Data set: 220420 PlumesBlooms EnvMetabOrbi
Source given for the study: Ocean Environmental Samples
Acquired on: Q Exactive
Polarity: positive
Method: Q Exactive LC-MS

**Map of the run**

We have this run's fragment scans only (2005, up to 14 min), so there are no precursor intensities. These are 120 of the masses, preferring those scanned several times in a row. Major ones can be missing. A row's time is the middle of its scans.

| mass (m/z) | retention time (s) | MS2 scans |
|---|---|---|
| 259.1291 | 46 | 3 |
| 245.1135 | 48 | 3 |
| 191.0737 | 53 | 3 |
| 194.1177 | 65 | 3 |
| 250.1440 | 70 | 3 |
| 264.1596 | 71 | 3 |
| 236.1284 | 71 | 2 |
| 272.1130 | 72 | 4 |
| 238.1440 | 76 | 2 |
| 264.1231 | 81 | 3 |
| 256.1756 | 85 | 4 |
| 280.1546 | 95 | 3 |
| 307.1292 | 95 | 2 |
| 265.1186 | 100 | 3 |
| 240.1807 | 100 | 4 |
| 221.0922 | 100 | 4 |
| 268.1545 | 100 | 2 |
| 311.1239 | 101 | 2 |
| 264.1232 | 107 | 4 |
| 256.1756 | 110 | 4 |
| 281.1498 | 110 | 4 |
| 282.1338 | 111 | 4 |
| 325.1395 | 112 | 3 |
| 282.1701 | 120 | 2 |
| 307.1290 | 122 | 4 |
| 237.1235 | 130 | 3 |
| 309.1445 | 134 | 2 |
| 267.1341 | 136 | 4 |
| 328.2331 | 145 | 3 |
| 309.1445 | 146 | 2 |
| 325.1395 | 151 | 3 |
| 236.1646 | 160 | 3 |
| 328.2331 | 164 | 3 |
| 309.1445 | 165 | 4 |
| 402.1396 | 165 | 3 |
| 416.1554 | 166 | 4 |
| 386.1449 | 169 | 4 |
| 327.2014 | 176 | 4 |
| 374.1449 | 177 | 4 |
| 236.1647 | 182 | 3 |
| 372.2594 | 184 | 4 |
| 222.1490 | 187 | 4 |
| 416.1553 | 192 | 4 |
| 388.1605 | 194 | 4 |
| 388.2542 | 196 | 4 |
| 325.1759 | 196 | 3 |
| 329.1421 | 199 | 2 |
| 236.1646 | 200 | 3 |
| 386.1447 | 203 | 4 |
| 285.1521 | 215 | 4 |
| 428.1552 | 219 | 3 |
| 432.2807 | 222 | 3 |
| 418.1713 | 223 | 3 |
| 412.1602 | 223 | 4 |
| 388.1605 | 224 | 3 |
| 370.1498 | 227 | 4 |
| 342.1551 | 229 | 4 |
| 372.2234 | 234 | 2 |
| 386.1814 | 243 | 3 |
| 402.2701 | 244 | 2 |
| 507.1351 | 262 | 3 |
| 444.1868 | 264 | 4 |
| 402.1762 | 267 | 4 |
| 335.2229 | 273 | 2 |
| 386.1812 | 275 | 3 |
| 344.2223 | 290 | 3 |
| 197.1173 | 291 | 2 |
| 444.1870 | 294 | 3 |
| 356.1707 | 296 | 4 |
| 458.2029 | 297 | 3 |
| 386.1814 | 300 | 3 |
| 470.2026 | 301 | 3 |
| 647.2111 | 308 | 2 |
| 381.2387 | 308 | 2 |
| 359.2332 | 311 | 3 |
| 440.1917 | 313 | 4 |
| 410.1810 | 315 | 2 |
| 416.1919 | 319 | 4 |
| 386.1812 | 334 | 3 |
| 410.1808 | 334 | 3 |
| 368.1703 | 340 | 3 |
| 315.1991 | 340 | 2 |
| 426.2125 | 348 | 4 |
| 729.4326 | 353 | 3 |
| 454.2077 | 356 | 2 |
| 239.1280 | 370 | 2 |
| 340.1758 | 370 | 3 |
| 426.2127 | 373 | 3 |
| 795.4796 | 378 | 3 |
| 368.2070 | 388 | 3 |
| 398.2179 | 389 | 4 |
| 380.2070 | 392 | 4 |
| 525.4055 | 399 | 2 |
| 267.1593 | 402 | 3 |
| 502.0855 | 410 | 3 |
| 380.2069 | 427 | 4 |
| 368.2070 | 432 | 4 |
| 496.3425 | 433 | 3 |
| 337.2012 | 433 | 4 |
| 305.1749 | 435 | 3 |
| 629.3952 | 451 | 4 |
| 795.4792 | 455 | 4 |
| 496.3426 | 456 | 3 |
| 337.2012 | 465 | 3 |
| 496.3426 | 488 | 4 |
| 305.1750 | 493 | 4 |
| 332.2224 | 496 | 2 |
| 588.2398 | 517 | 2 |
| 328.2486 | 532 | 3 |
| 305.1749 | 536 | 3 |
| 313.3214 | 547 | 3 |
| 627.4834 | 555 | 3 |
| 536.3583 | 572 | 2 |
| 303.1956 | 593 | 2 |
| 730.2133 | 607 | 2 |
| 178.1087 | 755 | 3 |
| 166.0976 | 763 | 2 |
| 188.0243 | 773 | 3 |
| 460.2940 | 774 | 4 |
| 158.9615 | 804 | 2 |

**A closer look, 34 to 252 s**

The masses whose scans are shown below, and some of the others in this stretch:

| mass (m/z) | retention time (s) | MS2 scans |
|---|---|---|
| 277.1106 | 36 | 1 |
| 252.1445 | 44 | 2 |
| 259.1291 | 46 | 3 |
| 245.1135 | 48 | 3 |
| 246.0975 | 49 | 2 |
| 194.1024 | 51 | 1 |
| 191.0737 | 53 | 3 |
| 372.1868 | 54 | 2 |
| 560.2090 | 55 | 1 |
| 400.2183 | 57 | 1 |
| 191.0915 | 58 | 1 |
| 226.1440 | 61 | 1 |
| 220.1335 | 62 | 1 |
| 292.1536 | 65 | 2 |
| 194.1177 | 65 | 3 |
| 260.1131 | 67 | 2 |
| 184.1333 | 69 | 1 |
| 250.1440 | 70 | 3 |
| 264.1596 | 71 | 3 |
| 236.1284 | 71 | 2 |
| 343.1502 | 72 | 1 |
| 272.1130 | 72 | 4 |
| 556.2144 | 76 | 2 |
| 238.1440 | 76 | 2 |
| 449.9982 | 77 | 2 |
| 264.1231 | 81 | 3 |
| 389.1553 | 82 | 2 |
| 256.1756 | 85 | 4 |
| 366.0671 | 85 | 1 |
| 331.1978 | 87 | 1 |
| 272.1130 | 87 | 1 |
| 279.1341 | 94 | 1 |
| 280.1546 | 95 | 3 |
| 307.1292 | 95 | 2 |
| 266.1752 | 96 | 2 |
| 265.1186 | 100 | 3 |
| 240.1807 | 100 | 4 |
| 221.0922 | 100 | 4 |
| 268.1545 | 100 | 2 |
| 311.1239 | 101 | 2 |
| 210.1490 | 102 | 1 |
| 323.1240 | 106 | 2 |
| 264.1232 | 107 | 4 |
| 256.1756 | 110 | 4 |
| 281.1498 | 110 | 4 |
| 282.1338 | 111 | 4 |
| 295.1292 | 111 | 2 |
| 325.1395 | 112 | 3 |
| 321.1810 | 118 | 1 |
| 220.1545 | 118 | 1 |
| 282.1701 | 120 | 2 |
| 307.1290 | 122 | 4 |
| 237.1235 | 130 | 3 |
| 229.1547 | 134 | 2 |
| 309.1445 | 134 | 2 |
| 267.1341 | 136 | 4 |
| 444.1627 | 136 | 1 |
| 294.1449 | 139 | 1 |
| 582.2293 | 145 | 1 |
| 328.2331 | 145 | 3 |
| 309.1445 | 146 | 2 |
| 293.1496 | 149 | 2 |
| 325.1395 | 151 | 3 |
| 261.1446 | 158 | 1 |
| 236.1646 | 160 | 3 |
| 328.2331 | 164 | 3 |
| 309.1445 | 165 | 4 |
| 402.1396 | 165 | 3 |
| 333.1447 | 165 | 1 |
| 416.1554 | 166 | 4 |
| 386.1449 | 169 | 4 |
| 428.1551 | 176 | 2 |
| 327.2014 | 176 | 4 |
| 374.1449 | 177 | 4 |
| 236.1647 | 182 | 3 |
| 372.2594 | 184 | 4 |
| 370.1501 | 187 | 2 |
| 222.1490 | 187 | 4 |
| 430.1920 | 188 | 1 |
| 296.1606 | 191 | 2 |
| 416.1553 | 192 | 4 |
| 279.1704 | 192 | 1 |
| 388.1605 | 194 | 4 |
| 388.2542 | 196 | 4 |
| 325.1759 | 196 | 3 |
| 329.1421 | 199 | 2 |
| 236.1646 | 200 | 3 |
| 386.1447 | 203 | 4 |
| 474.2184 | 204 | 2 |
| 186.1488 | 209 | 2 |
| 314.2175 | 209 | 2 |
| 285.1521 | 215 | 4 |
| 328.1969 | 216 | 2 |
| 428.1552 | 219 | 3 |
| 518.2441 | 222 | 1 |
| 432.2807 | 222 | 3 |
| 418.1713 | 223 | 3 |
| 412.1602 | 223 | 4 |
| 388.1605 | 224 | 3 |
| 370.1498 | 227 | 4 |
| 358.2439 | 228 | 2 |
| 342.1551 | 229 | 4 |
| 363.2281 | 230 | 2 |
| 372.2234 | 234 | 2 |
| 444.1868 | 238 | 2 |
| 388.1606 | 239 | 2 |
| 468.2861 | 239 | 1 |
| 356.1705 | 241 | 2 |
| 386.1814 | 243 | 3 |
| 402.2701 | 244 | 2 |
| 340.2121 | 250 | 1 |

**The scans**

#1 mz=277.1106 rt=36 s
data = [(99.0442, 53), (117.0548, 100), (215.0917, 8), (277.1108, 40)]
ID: Level 4: C12H20O5S | [M+H]+.

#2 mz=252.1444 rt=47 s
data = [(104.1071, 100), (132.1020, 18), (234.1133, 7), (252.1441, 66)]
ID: C10H22NO6+; most likely C10H22NO6 as [M]+. No structure assigned. (p = 0.77).
Structure candidates for C10H22NO6 [M]+, most likely first: 0.20 C[N+](C)(C)CCOC(=O)C(O)C(O)C(O)CO (in silico) | 0.80 none of these

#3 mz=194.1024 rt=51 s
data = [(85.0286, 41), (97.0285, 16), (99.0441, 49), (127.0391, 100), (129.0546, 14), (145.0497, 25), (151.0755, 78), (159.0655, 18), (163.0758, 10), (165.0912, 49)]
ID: C7H16NO5+; most likely C7H12O5 as [M+NH4]+. No structure assigned. (p = 0.92)

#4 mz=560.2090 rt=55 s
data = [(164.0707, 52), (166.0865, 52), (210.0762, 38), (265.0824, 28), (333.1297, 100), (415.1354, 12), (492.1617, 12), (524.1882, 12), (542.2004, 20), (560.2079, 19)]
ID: Formula candidates: C24H38N3O8S2+ 0.18. Precursor loses 2 H2O to 524.1882. Low-mass fragments fit 166.0865 C9H12NO2+.

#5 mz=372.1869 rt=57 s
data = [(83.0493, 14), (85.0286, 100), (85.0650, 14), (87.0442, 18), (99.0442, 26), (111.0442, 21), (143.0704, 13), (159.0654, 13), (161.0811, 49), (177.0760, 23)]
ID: Fragment formulas: 161.0811 C7H13O4+, 85.0286 C4H5O2+. C14H30NO10+; most likely C14H26O10 as [M+NH4]+. No structure assigned. (p = 0.94) Class: Organooxygen compounds.

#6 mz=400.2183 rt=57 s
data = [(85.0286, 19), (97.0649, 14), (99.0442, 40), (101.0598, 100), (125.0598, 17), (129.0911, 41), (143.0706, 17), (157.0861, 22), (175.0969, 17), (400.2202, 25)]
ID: Formula candidates: C16H34NO10+ 0.62. If right, neutral C16H30O10, [M+NH4]+. Low-mass fragments fit 157.0861 C8H13O3+, 129.0911 C7H13O2+, 101.0598 C5H9O2+, 99.0442 C5H7O2+, 85.0286 C4H5O2+.

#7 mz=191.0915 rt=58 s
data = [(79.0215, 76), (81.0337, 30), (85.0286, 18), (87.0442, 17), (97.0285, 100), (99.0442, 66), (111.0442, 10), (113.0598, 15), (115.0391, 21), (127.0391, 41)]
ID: C8H15O5+; most likely C8H14O5 as [M+H]+. No structure assigned. (p = 0.89)

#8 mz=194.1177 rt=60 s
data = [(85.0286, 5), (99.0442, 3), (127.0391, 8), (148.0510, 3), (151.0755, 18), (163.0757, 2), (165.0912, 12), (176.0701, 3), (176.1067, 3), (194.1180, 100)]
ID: Precursor loses H2O to 176.1067, CH5N to 163.0757. Low-mass fragments fit 165.0912 C10H13O2+, 151.0755 C9H11O2+, 99.0442 C5H7O2+, 85.0286 C4H5O2+.

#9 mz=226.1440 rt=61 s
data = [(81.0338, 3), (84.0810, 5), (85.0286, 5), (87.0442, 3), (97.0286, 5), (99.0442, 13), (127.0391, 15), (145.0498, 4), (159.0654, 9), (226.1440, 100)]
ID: Low-mass fragments fit 127.0391 C6H7O3+, 99.0442 C5H7O2+, 97.0286 C5H5O2+, 85.0286 C4H5O2+, 84.0810 C5H10N+. Commonly read as 84.0810 (lysine or pipecolate immonium), though other structures fit.

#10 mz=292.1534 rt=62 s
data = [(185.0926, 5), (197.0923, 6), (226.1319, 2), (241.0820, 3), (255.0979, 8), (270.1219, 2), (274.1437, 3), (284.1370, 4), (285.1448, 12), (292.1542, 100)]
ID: Ion formula probably C16H22NO4+. This scan alone may not settle the call.

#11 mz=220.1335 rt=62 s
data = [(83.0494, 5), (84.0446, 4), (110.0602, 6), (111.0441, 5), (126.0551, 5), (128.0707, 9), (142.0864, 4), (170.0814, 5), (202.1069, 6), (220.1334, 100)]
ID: C13H18NO2+; most likely C13H17NO2 as [M+H]+. No structure assigned. (p = 0.78)

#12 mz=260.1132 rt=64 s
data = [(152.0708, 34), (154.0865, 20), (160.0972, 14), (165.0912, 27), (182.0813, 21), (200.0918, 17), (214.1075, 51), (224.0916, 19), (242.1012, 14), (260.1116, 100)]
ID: C11H18NO6+; most likely C11H17NO6 as [M+H]+. No structure assigned. (p = 0.93) Class: Carboxylic acids and derivatives.

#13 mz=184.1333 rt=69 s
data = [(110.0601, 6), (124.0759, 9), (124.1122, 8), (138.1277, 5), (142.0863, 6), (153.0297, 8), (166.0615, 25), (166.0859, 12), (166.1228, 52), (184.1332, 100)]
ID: C10H18NO2+; most likely C10H17NO2 as [M+H]+. No structure assigned. (p = 0.86)

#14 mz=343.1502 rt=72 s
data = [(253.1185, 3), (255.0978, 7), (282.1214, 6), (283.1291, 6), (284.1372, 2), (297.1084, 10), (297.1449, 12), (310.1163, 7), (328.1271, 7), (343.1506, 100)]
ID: C15H23N2O7+; most likely C15H22N2O7 as [M+H]+. No structure assigned. (p = 1.00)

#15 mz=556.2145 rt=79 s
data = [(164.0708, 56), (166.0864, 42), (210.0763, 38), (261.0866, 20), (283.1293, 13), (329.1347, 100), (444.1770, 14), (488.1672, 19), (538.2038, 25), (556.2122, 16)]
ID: Formula candidates: C24H34N3O12+ 0.20. Precursor loses H2O to 538.2038. Low-mass fragments fit 166.0864 C9H12NO2+.

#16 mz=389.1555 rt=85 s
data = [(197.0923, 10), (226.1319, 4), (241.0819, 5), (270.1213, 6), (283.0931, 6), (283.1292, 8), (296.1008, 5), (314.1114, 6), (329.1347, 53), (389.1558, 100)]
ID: Fragments: 329.1347 C14H21N2O7+, 197.0923 C9H13N2O3+. C16H25N2O9+; most likely C16H24N2O9 as [M+H]+. No structure assigned. (p = 0.78) Class: Carboxylic acids and derivatives.

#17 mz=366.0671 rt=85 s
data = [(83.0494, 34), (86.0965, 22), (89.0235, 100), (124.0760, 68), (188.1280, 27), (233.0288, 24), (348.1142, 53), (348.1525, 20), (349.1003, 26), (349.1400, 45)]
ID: Low-mass fragments fit 124.0760 C7H10NO+, 89.0235 C3H5O3+, 86.0965 C5H12N+, 83.0494 C5H7O+. Commonly read as 86.0965 (leucine or isoleucine immonium), though other structures fit.

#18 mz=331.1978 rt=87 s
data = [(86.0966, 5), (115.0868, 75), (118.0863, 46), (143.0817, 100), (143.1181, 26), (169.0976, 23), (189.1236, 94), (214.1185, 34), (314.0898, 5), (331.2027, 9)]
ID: Assigned ions: 189.1236 C8H17N2O3+, 143.0817 C6H11N2O2+, 115.0868 C5H11N2O+. C14H27N4O5+; most likely C14H26N4O5 as [M+H]+. No structure assigned. (p = 0.94).
Structure candidates for C14H26N4O5 [M+H]+, most likely first: 0.44 CC(N)C(=O)NC(C)C(=O)NC(C)C(=O)NC(C(=O)O)C(C)C | 0.56 none of these

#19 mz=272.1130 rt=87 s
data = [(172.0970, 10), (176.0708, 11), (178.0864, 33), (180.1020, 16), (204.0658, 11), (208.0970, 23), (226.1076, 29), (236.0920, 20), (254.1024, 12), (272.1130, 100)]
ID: Peaks explained: 254.1024 C12H16NO5+, 236.0920 C12H14NO4+, 226.1076 C11H16NO4+, 208.0970 C11H14NO3+, 180.1020 C10H14NO2+, 178.0864 C10H12NO2+. C12H18NO6+; most likely C12H17NO6 as [M+H]+. No structure assigned. (p = 0.90)

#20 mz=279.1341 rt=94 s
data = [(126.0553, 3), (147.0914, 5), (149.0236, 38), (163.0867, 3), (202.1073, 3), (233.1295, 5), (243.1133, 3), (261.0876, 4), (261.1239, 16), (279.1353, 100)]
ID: Composition C14H19N2O4+; not identified further. This scan alone may not settle the call. (p = 0.95)

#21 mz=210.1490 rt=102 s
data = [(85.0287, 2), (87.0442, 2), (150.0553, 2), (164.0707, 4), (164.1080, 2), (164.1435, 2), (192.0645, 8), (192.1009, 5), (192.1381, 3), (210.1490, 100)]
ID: C12H20NO2+; most likely C12H19NO2 as [M+H]+. No structure assigned.

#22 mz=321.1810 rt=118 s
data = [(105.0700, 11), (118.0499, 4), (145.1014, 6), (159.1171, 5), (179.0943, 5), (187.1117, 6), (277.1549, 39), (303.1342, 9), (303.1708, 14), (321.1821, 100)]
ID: Ion formula probably C17H25N2O4+. (p = 0.88)

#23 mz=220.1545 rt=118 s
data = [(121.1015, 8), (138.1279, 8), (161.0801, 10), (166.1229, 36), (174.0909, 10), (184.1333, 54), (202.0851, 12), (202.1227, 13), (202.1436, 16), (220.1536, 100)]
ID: Peaks explained: 202.1436 C10H20NO3+, 184.1333 C10H18NO2+, 166.1229 C10H16NO+, 161.0801 C7H13O4+, 138.1279 C9H16N+, 121.1015 C9H13+. Composition C10H22NO4+; not identified further. (p = 0.98)

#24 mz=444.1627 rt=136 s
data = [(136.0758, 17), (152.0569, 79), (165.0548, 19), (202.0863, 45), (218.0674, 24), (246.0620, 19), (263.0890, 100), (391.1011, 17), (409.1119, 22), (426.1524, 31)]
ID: C19H22N7O6+; most likely C19H21N7O6 as [M+H]+. No structure assigned. (p = 0.94)

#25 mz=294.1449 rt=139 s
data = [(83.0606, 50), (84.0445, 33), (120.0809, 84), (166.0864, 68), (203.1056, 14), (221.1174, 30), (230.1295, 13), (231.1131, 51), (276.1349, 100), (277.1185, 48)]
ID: Tentatively Gln-Phe, NC(=O)CCC(N)C(=O)NC(Cc1ccccc1)C(=O)O or a related isomer (C14H19N3O4, [M+H]+). (p = 0.66) Class: Carboxylic acids and derivatives.

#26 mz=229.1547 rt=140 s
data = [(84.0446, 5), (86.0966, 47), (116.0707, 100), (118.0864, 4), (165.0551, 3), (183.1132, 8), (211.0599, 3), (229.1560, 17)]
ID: Fragments: 183.1132 C9H15N2O2+, 116.0707 C5H10NO2+, 86.0966 C5H12N+, 84.0446 C4H6NO+. C11H21N2O3+; most likely C11H20N2O3 as [M+H]+. No structure assigned. (p = 0.93).
Structure candidates for C11H20N2O3 [M+H]+, most likely first: 0.07 Leucylproline, CC(C)CC(N)C(=O)N1CCCC1C(=O)O | 0.04 H-Ile-Pro-OH, CCC(C)C(N)C(=O)N1CCCC1C(=O)O | 0.89 none of these

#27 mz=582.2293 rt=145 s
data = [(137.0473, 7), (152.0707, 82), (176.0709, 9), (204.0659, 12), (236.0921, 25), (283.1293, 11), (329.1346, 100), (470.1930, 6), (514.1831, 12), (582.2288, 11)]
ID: Formula candidates: C26H36N3O12+ 0.34. Low-mass fragments fit 152.0707 C8H10NO2+.

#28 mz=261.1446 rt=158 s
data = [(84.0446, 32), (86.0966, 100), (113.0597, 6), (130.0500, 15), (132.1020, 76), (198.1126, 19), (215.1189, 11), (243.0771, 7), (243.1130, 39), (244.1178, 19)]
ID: C11H21N2O5+; most likely C11H20N2O5 as [M+H]+. No structure assigned. (p = 0.97) Class: Carboxylic acids and derivatives.

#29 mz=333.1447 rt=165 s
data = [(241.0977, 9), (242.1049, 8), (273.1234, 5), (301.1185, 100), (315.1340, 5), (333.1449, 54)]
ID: Composition C17H21N2O5+; not identified further. (p = 1.00)

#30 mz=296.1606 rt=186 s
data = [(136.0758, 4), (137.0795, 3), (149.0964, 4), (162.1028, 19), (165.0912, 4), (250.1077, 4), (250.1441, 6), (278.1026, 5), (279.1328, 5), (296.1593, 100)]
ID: Ion formula probably C14H22N3O4+. Another ion of the same compound would help confirm this. (p = 0.88)

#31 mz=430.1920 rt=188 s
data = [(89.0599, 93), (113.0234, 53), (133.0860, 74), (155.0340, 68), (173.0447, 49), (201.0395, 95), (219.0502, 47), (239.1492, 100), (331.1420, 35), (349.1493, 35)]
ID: Fragments: 239.1492 C10H23O6+, 201.0395 C8H9O6+, 155.0340 C7H7O4+, 133.0860 C6H13O3+, 113.0234 C5H5O3+, 89.0599 C4H9O2+. C16H32NO12+; most likely C16H28O12 as [M+NH4]+. No structure assigned. (p = 0.99) Class: Carboxylic acids and derivatives.

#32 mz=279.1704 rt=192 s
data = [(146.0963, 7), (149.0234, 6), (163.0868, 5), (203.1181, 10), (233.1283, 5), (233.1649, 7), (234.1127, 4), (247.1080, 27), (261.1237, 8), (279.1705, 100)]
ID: Ion formula probably C15H23N2O3+. This spectrum alone may not be enough to confirm it. (p = 0.64).
Structure candidates for C15H22N2O3 [M+H]+, most likely first: 0.33 Feruloylcadaverine, COc1cc(C=CC(=O)NCCCCCN)ccc1O | 0.67 none of these

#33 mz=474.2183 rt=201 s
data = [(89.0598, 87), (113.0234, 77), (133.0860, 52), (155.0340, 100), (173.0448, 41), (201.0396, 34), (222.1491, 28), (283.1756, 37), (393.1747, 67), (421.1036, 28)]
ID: Fragments: 155.0340 C7H7O4+, 89.0598 C4H9O2+. Composition C18H36NO13+; not identified further. (p = 0.99) Class: Carboxylic acids and derivatives.

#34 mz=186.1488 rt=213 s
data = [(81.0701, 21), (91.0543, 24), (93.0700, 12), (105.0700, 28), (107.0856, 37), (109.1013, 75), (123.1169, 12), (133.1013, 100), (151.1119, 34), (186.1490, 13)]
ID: C10H20NO2+; most likely C10H16O2 as [M+NH4]+. No structure assigned. (p = 0.78).
Structure candidates for C10H16O2 [M+NH4]+, most likely first: 0.32 UNII-X12NB2ST6R, CCC=CCCC1CCC(=O)O1 | 0.68 none of these

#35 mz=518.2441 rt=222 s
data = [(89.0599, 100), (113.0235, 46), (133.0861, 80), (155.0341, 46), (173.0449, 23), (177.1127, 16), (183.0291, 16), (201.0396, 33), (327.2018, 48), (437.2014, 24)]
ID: Formula candidates: C20H40NO14+ 0.83. If right, neutral C20H36O14, [M+NH4]+. If C20H40NO14+: assigned ions: 327.2018 C14H31O8+, 133.0861 C6H13O3+, 113.0235 C5H5O3+, 89.0599 C4H9O2+.

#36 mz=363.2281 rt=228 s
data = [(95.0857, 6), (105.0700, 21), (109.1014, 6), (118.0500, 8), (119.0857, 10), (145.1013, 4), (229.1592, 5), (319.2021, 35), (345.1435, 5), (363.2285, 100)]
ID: Composition C20H31N2O4+; not identified further. (p = 0.92)

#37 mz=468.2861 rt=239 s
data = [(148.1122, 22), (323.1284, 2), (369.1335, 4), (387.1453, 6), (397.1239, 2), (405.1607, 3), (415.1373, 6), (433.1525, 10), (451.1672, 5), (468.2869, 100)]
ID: Low-mass fragments fit 148.1122 C10H14N+.

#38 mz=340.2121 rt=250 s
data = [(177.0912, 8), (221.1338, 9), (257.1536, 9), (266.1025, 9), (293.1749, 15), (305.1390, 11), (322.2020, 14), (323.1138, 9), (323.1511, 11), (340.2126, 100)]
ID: Ion formula probably C18H30NO5+. (p = 0.81)

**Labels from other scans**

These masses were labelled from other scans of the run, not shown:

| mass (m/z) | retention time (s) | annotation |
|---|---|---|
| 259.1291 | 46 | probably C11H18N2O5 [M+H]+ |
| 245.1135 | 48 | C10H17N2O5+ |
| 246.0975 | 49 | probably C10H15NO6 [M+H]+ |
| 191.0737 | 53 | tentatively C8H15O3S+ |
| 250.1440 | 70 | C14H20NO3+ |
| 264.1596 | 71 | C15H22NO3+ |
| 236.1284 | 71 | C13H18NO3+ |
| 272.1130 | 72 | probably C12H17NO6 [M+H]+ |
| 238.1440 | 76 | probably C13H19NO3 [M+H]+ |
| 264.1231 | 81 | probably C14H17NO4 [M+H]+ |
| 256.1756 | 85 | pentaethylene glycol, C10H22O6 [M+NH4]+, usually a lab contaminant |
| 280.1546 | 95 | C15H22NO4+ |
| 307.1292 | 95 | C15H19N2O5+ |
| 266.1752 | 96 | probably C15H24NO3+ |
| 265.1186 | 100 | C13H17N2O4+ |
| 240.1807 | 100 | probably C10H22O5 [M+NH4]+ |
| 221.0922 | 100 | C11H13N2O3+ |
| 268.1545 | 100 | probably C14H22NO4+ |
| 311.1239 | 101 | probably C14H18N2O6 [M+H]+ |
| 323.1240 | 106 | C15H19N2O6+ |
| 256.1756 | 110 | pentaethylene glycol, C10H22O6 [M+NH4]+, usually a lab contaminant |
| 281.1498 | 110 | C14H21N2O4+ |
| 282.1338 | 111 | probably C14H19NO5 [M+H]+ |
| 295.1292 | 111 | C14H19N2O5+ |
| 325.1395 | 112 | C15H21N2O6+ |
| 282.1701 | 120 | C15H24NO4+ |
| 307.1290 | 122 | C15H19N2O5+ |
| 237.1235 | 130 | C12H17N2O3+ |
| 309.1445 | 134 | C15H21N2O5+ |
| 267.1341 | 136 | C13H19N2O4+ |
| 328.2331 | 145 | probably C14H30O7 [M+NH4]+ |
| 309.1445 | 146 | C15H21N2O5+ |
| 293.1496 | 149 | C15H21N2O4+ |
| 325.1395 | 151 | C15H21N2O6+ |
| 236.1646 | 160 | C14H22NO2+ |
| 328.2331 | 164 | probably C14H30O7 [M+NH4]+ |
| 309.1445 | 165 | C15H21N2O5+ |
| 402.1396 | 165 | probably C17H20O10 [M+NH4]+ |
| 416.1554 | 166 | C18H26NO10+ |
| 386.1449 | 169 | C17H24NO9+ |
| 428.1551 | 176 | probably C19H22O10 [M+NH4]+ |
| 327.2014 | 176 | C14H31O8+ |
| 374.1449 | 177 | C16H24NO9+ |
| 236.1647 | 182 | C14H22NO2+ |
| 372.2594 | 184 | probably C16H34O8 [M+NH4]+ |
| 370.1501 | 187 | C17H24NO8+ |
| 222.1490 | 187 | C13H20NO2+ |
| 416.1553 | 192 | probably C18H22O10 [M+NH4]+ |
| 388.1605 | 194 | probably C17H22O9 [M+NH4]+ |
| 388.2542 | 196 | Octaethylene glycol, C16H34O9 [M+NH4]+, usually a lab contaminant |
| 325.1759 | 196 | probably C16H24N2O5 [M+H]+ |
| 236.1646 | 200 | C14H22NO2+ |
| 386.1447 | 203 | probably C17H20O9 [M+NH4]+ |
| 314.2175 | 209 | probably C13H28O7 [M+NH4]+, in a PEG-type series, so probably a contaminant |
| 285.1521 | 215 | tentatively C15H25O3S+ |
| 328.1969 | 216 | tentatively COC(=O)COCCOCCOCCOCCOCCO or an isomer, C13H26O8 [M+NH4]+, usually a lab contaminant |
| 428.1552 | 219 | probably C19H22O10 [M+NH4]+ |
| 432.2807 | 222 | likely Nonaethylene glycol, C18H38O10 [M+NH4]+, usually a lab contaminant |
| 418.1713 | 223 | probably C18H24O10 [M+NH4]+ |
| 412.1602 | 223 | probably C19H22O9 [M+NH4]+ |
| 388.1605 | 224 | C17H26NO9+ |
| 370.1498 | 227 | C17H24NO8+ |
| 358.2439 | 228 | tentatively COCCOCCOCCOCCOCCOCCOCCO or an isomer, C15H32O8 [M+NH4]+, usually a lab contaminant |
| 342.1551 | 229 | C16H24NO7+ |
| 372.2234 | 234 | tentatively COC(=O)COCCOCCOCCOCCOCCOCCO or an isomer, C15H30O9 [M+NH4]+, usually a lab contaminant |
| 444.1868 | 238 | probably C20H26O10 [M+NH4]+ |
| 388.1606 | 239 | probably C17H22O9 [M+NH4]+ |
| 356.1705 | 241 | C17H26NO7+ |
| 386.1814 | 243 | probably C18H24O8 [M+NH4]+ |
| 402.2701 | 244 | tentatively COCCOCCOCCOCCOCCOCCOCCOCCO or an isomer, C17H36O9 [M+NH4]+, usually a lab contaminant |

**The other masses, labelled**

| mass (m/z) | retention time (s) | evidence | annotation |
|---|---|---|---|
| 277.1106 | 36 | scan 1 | probably C12H20O5S [M+H]+ |
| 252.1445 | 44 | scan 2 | probably C10H22NO6 [M]+ |
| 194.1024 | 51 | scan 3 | probably C7H12O5 [M+NH4]+ |
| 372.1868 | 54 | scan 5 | probably C14H26O10 [M+NH4]+ |
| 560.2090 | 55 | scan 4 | no label |
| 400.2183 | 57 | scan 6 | no label |
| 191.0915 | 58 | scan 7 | probably C8H14O5 [M+H]+ |
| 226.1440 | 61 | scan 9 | no label |
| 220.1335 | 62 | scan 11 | probably C13H17NO2 [M+H]+ |
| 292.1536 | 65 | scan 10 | tentatively C16H22NO4+ |
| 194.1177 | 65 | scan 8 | no label |
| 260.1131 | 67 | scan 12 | probably C11H17NO6 [M+H]+ |
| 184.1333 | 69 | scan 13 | probably C10H17NO2 [M+H]+ |
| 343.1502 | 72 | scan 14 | probably C15H22N2O7 [M+H]+ |
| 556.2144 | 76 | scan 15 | no label |
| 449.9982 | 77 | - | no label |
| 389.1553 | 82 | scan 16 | probably C16H24N2O9 [M+H]+ |
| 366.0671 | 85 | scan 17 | no label |
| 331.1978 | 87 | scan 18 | probably C14H26N4O5 [M+H]+ |
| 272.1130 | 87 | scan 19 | probably C12H17NO6 [M+H]+ |
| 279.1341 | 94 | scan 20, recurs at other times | probably C14H19N2O4+ (perhaps background, or a peak's tail) |
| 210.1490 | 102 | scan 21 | probably C12H19NO2 [M+H]+ |
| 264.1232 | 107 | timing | probably [M+H-H2O]+ of the molecule that gives 282.1338 (C14H19NO5) |
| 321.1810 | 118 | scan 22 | tentatively C17H25N2O4+ |
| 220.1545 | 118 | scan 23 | C10H22NO4+ |
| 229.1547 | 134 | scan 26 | probably C11H20N2O3 [M+H]+ |
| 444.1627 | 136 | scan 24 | probably C19H21N7O6 [M+H]+ |
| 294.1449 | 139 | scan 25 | tentatively Gln-Phe or an isomer, C14H19N3O4 [M+H]+ |
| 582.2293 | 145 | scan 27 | no label |
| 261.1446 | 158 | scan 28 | probably C11H20N2O5 [M+H]+ |
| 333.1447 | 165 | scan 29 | C17H21N2O5+ |
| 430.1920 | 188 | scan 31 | probably C16H28O12 [M+NH4]+ |
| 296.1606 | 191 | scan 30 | tentatively C14H22N3O4+ |
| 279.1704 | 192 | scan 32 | tentatively C15H23N2O3+ |
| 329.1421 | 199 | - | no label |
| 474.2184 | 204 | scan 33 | C18H36NO13+ |
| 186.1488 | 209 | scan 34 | probably C10H16O2 [M+NH4]+ |
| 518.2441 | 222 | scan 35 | no label |
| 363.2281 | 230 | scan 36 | C20H31N2O4+ |
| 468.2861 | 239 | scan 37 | no label |
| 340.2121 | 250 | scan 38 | tentatively C18H30NO5+ |

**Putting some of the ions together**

- At 111 s, 2 masses probably come from one molecule, C14H19NO5: 282.1338 [M+H]+ and 264.1232 [M+H-H2O]+.